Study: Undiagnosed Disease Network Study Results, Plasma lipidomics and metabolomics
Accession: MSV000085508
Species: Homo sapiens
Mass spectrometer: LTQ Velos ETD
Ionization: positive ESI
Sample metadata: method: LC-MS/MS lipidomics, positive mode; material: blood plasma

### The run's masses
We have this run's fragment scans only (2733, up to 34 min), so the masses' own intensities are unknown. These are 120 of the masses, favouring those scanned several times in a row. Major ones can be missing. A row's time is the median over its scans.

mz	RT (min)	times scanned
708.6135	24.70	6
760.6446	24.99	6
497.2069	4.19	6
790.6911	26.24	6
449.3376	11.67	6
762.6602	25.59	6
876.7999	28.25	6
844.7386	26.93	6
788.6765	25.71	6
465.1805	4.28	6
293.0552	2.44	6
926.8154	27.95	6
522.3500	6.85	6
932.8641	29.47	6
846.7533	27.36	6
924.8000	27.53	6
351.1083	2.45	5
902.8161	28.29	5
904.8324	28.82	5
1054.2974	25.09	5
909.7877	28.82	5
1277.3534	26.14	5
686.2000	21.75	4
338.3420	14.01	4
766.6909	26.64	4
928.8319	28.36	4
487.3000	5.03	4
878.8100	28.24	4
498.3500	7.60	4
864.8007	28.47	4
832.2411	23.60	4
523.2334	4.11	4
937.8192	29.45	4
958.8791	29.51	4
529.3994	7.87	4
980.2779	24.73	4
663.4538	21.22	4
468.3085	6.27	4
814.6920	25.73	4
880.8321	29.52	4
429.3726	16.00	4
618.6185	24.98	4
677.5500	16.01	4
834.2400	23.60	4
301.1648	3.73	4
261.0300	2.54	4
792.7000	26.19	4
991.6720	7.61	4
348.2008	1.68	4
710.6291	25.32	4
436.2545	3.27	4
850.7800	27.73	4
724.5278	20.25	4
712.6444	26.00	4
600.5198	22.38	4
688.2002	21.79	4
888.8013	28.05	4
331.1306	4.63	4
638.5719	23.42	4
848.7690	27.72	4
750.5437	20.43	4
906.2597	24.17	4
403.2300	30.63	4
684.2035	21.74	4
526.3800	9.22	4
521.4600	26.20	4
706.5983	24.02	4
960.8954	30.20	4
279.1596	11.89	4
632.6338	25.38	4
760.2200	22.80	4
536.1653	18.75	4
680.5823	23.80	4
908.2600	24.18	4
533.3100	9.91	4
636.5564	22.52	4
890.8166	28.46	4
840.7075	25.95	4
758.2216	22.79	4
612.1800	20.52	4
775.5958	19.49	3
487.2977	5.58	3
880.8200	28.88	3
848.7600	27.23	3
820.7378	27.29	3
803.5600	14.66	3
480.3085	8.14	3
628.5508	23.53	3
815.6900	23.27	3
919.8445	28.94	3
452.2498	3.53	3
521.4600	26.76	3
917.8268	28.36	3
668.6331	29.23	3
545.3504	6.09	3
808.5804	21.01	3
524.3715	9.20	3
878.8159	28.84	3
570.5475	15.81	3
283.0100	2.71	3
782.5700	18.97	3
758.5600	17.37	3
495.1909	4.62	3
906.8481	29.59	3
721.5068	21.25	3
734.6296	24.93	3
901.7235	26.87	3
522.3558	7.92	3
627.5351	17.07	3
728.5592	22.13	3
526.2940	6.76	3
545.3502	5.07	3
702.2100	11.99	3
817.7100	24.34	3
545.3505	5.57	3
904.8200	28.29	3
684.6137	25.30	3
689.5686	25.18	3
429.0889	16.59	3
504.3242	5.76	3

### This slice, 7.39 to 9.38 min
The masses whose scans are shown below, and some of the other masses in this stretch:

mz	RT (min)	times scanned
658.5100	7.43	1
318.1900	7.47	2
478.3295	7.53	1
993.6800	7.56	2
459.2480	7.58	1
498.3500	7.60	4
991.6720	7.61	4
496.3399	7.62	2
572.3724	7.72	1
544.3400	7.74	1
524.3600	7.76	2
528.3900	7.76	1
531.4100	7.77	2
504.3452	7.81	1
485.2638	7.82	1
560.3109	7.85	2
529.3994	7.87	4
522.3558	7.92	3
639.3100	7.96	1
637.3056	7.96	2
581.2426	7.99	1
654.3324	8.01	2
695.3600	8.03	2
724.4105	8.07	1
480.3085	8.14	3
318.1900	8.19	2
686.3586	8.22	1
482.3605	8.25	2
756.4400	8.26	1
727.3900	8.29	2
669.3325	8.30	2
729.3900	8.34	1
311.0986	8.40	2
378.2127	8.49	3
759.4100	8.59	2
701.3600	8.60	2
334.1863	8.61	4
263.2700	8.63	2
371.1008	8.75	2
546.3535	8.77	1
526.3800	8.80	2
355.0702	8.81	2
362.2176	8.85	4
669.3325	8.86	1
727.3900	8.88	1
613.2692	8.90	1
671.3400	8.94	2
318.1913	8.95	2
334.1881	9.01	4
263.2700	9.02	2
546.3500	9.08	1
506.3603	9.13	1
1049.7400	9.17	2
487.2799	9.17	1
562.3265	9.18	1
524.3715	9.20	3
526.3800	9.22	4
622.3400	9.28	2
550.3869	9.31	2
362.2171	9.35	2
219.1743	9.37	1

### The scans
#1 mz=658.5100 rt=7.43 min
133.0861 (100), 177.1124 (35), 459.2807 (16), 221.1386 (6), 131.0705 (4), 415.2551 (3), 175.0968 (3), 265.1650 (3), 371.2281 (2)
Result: Ion C33H72NO11+, likely [M+NH4]+ of C33H68O11; structure open. Confidence 0.88.
Peaks:
459.2807: C20H43O11+
221.1386: C10H21O5+
177.1124: C8H17O4+
133.0861: C6H13O3+
Chance of each structure for C33H68O11 [M+NH4]+:
CCCCCCCCCCCC(C)OCCOCCOCCOCCOCCOCCOCCOCCOCCOCCO: 0.13
C13-Alcohol-10-ethoxylate, CCCCCCCCCCCCCOCCOCCOCCOCCOCCOCCOCCOCCOCCOCCO: 0.11
something else: 0.76

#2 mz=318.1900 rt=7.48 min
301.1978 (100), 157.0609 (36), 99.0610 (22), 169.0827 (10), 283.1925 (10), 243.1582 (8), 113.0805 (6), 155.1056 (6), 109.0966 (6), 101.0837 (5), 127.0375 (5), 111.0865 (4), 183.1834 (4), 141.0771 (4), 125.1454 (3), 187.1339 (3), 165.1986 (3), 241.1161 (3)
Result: Ion formula C15H28NO6+; adduct and structure open. A better scan would help confirm this. Much of the strong signal is not assigned to this ion.

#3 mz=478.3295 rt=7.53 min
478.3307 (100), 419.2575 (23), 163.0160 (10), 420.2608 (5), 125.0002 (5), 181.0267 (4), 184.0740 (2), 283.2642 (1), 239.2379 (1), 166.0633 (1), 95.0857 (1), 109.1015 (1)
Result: Likely the lipid LPC O-16:2 (C24H48NO6P, [M+H]+). Confidence 0.74.
Peaks:
478.3307: precursor
419.2575: C21H40O6P+ (loss of C3H9N)
283.2642: C18H35O2+
184.0740: C5H15NO4P+
181.0267: C5H10O5P+
163.0160: C5H8O4P+
125.0002: C2H6O4P+

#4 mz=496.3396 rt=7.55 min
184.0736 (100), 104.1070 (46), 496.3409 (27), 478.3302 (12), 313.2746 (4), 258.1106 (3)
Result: Fragments are those of a lysophosphatidylcholine. Mass fits LPC 16:0, C24H50NO7P, as [M+H]+.
Peaks:
496.3409: precursor
478.3302: C24H49NO6P+ (loss of H2O)
184.0736: C5H15NO4P+
104.1070: C5H14NO+

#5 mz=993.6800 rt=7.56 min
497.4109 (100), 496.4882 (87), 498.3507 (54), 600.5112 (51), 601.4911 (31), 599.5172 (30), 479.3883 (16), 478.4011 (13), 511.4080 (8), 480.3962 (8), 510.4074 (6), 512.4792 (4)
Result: Best ion formula, uncertain: C48H101N2O14P2+. What was isolated is the M+2 isotope of that ion. Confidence 0.82.

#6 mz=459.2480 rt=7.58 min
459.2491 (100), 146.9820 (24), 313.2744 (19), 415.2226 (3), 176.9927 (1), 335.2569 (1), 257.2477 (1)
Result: Tentatively C=COP(=O)(O)OCC(O)COC(=O)CCCCCCCCCCCCCCC or a related isomer (C21H41O7P, [M+Na]+). Confidence 0.51. Likely class: Glycerophospholipids.
Peaks:
459.2491: precursor
415.2226: C19H37NaO6P+ (loss of C2H4O)
313.2744: C19H37O3+
146.9820: C2H5NaO4P+
Chance of each structure for C21H41O7P [M+Na]+:
C=COP(=O)(O)OCC(O)COC(=O)CCCCCCCCCCCCCCC: 0.25
CCCCCCCCCCCCCCCC(=O)OCC(O)COP1(=O)OCCO1 (in silico): 0.10
something else: 0.65

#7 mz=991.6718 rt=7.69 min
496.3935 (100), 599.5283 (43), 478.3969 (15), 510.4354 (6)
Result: Appears at about the same time as scan 4, and together they fit one molecule, C24H50NO7P, as [M+H]+ there and [2M+H]+ here. That would make the ion C48H101N2O14P2+.
Peaks:
599.5283: C35H72N2O3P+

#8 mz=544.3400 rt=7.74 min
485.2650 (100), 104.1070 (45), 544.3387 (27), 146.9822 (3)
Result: Likely the lipid LPC 20:4 (C28H50NO7P, [M+H]+). Confidence 0.87.
Peaks:
544.3387: precursor
485.2650: C25H42O7P+ (loss of C3H9N)
104.1070: C5H14NO+

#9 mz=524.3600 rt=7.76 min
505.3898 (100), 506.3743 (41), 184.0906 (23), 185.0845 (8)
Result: Best ion formula, uncertain: C26H53NO7P+. What was isolated is the M+2 isotope of that ion.

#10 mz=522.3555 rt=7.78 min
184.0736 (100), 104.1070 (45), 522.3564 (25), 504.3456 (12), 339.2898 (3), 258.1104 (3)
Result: lysophosphatidylcholine; LPC 18:1; C26H52NO7P; [M+H]+.
Peaks:
522.3564: precursor
504.3456: C26H51NO6P+ (loss of H2O)
184.0736: C5H15NO4P+
104.1070: C5H14NO+

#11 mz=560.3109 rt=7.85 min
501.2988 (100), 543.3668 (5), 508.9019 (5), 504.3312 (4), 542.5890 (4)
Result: Appears at about the same time as scan 10, and together they fit one molecule, C26H52NO7P, as [M+H]+ there and [M+K]+ here. Likely the lipid LPC 18:1 (C26H52NO7P, [M+K]+). A better scan would help confirm this. Confidence 0.87.

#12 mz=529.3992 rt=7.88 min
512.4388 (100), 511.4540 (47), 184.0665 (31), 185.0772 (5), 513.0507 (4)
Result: Best ion formula, uncertain: C32H53N2O4+. A better scan would help confirm this. Much of the strong signal is not assigned to this ion.

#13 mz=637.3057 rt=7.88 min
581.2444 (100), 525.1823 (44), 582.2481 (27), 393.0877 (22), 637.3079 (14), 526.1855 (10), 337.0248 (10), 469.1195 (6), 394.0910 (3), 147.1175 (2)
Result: Best ion formula, uncertain: C33H51O8P2+. Confidence 0.58.
Peaks:
637.3079: precursor
581.2444: C29H43O8P2+ (loss of C4H8)
525.1823: C25H35O8P2+
469.1195: C21H27O8P2+
393.0877: C15H23O8P2+
Chance of each structure for C33H50O8P2 [M+H]+:
CC(C)(C)c1ccc(OP2(=O)OCC3(CO2)COP(=O)(Oc2ccc(C(C)(C)C)cc2C(C)(C)C)OC3)c(C(C)(C)C)c1: 0.47
something else: 0.53

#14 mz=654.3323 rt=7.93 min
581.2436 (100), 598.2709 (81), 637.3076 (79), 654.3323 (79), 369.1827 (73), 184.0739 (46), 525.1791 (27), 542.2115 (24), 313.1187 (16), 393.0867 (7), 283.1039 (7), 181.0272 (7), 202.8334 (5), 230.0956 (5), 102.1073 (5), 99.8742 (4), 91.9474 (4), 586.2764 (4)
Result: Best ion formula, uncertain: C33H54NO8P2+. A better scan would help confirm this. Confidence 0.78.
Peaks:
654.3323: precursor
637.3076: C33H51O8P2+ (loss of NH3)
598.2709: C29H46NO8P2+ (loss of C4H8)
581.2436: C29H43O8P2+ (loss of C4H11N)
525.1791: C25H35O8P2+
393.0867: C15H23O8P2+
369.1827: C19H30O5P+
313.1187: C15H22O5P+
230.0956: C17H12N+
184.0739: C5H15NO4P+
181.0272: C5H10O5P+

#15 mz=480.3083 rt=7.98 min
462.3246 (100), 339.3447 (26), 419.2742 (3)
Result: Best ion formula, uncertain: C23H47NO7P+. A better scan would help confirm this. Much of the strong signal is not assigned to this ion.

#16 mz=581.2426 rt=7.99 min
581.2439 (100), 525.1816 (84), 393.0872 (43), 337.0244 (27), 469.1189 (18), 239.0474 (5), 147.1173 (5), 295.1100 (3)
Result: Neutral losses: C4H8 to 525.1816. By mass alone: 147.1173 C11H15+. Candidate ion formulas, none certain: C29H43O8P2+ 0.21. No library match.

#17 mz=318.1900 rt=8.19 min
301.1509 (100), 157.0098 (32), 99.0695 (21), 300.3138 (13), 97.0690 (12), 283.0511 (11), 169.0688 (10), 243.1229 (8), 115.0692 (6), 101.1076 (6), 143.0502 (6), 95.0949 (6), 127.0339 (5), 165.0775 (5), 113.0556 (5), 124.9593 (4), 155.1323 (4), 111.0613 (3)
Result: Ion formula C15H28NO6+; adduct and structure open. A better scan would help confirm this.

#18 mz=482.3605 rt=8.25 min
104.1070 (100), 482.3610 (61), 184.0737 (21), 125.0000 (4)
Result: Likely the lipid LPC O-16:0 (C24H52NO6P, [M+H]+). Confidence 0.84.
Peaks:
482.3610: precursor
184.0737: C5H15NO4P+
104.1070: C5H14NO+

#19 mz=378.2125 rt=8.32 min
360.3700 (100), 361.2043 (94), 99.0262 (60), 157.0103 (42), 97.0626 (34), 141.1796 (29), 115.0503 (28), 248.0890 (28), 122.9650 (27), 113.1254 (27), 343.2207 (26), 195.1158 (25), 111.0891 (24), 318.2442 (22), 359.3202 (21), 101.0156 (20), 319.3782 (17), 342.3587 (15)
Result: Best ion formula, uncertain: C17H32NO8+. A better scan would help confirm this.

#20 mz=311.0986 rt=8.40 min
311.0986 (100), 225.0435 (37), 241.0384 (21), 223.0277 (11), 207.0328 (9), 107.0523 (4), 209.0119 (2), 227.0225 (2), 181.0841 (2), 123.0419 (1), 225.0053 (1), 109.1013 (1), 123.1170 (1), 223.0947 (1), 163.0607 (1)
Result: Reads as siloxane background ion. Confidence 0.95.

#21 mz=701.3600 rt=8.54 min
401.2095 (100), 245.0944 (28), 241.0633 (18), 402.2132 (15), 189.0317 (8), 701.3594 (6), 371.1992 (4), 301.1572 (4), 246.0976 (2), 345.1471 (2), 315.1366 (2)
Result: Best ion formula, uncertain: C35H59O10P2+. Confidence 0.75.
Peaks:
701.3594: precursor
401.2095: C20H34O6P+
245.0944: C11H18O4P+
241.0633: C11H14O4P+
189.0317: C7H10O4P+

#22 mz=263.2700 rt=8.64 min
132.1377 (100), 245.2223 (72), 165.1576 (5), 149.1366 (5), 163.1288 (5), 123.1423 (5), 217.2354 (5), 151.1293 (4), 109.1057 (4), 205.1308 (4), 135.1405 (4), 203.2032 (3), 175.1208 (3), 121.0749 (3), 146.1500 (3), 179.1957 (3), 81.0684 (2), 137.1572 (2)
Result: Best ion formula, uncertain: C14H35N2O2+. A better scan would help confirm this. Confidence 0.73.
Peaks:
132.1377: C7H18NO+

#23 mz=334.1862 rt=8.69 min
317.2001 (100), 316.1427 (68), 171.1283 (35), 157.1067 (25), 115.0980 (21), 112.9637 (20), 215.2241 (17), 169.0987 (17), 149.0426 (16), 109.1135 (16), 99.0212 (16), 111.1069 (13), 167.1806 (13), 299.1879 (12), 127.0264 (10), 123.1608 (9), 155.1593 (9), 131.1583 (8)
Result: Ion formula C15H28NO7+; adduct and structure open. A better scan would help confirm this.

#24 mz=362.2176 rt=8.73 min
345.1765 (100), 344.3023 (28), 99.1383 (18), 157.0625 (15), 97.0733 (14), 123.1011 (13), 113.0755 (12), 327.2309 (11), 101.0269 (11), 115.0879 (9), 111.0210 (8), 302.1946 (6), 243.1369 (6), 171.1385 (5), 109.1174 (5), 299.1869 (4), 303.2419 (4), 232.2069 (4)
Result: Ion formula C17H32NO7+; adduct and structure open. A better scan would help confirm this.

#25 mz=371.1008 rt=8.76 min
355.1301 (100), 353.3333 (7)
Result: Reads as siloxane background ion. A better scan would help confirm this. Confidence 0.93.

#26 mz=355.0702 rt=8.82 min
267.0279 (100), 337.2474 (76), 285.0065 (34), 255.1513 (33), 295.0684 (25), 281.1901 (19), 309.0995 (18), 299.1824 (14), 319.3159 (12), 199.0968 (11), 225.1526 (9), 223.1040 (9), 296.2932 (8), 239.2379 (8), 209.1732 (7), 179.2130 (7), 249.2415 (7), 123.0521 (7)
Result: Reads as siloxane background ion. A better scan would help confirm this. Confidence 0.93.

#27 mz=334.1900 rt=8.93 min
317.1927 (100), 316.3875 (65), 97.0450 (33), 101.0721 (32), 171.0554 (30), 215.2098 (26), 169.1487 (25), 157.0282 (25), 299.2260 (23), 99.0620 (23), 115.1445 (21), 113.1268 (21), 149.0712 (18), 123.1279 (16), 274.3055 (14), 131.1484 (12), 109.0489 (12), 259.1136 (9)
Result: By mass alone: 109.0489 C3H9O4+. No confident formula. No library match.

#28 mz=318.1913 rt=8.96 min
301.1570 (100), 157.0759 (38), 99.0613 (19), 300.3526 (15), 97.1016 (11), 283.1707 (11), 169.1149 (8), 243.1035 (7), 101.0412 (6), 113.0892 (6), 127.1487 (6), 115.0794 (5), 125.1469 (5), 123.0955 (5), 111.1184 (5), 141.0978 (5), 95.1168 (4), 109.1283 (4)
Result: Ion formula C15H28NO6+; adduct and structure open. A better scan would help confirm this. Much of the strong signal is not assigned to this ion.

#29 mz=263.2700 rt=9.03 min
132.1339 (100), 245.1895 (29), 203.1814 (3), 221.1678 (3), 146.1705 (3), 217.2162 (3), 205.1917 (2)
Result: Best ion formula, uncertain: C14H35N2O2+. A better scan would help confirm this. Much of the strong signal is not assigned to this ion.

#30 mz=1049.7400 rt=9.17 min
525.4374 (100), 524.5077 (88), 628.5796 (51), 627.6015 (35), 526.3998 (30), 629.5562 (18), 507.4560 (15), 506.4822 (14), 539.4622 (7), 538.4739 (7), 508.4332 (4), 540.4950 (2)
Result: Best ion formula, uncertain: C52H109N2O14P2+. What was isolated is the M+2 isotope of that ion.

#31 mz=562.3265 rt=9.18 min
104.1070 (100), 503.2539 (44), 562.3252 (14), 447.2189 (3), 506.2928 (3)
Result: Tentatively the lipid LPC 18:0 (C26H54NO7P, [M+K]+). Confidence 0.69.
Peaks:
562.3252: precursor
503.2539: C23H45KO7P+ (loss of C3H9N)
104.1070: C5H14NO+

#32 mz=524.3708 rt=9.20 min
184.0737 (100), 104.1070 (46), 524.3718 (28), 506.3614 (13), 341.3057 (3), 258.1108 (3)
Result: Comes out with scan 31, and together they fit one molecule, C26H54NO7P, as [M+K]+ there and [M+H]+ here. [M+H]+ of LPC 18:0, C26H54NO7P (rule-based lipid annotation). Branching and the place of the chain on the backbone are not determined.
Peaks:
524.3718: precursor
506.3614: C26H53NO6P+ (loss of H2O)
184.0737: C5H15NO4P+
104.1070: C5H14NO+

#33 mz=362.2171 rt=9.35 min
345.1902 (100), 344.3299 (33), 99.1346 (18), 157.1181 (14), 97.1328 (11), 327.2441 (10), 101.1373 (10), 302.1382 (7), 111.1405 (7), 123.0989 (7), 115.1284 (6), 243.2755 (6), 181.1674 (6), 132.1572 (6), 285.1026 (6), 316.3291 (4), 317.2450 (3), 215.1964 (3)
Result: Ion C17H32NO7+, likely [M+NH4]+ of C17H28O7; structure open. A better scan would help confirm this. Confidence 0.75.
Peaks:
345.1902: C17H29O7+ (loss of NH3)

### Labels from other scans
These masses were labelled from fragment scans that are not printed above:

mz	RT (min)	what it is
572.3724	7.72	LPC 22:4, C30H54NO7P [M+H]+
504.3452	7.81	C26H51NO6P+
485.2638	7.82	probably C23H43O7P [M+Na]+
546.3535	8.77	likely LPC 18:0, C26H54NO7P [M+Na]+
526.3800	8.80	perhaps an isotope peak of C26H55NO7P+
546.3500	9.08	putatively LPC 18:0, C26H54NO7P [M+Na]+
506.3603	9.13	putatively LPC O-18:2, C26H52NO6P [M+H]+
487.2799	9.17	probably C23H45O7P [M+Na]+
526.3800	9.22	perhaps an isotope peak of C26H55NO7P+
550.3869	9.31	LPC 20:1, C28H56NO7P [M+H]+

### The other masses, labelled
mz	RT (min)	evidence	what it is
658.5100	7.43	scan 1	probably C33H68O11 [M+NH4]+
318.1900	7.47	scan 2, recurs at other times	probably C15H28NO6+ (the spectrum may be mixed) (perhaps background, or a peak's tail)
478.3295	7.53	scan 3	likely LPC O-16:2, C24H48NO6P [M+H]+
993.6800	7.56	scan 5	perhaps an isotope peak of C48H101N2O14P2+
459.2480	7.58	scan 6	tentatively C=COP(=O)(O)OCC(O)COC(=O)CCCCCCCCCCCCCCC or an isomer, C21H41O7P [M+Na]+
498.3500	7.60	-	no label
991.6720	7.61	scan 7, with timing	probably [2M+H]+ of the molecule that gives 496.3399 (LPC 16:0)
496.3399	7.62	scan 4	LPC 16:0, C24H50NO7P [M+H]+
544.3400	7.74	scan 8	likely LPC 20:4, C28H50NO7P [M+H]+
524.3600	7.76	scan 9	perhaps an isotope peak of C26H53NO7P+
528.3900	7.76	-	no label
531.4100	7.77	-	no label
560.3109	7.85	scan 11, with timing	probably [M+K]+ of the molecule that gives 522.3558 (LPC 18:1)
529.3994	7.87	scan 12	tentatively C32H53N2O4+ (the spectrum may be mixed)
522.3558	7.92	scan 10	LPC 18:1, C26H52NO7P [M+H]+
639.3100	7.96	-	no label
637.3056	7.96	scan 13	tentatively C33H51O8P2+
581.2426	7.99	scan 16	no label
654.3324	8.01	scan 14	tentatively C33H54NO8P2+
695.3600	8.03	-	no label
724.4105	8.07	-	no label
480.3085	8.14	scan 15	tentatively C23H47NO7P+ (the spectrum may be mixed)
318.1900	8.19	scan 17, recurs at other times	probably C15H28NO6+ (perhaps background, or a peak's tail)
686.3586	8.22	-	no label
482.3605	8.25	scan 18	likely LPC O-16:0, C24H52NO6P [M+H]+
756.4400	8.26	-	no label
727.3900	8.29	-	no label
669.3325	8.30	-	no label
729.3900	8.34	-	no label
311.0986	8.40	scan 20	probably a siloxane background ion
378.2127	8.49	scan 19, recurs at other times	tentatively C17H32NO8+ (perhaps background, or a peak's tail)
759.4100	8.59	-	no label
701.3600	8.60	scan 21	tentatively C35H59O10P2+
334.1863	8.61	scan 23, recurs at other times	probably C15H28NO7+ (perhaps background, or a peak's tail)
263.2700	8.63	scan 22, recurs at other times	tentatively C14H35N2O2+ (perhaps background, or a peak's tail)
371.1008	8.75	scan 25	probably a siloxane background ion
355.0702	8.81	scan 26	probably a siloxane background ion
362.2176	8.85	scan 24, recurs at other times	probably C17H32NO7+ (perhaps background, or a peak's tail)
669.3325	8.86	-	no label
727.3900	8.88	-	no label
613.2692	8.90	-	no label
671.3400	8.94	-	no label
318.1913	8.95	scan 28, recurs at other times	probably C15H28NO6+ (the spectrum may be mixed) (perhaps background, or a peak's tail)
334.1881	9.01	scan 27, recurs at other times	no label (perhaps background, or a peak's tail)
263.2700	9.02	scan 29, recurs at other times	tentatively C14H35N2O2+ (the spectrum may be mixed) (perhaps background, or a peak's tail)
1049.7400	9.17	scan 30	perhaps an isotope peak of C52H109N2O14P2+
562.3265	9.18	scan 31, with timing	probably [M+K]+ of the molecule that gives 524.3715 (LPC 18:0)
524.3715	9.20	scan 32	LPC 18:0, C26H54NO7P [M+H]+
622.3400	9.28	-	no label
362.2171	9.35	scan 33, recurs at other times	probably C17H28O7 [M+NH4]+ (perhaps background, or a peak's tail)
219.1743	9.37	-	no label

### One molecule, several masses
- At 7.62 min, 2 masses probably come from one molecule, LPC 16:0 (C24H50NO7P): 496.3399 [M+H]+ and 991.6720 [2M+H]+.
- At 7.92 min, 2 masses probably come from one molecule, LPC 18:1 (C26H52NO7P): 522.3558 [M+H]+ and 560.3109 [M+K]+.
- At 9.20 min, 2 masses probably come from one molecule, LPC 18:0 (C26H54NO7P): 524.3715 [M+H]+ and 562.3265 [M+K]+.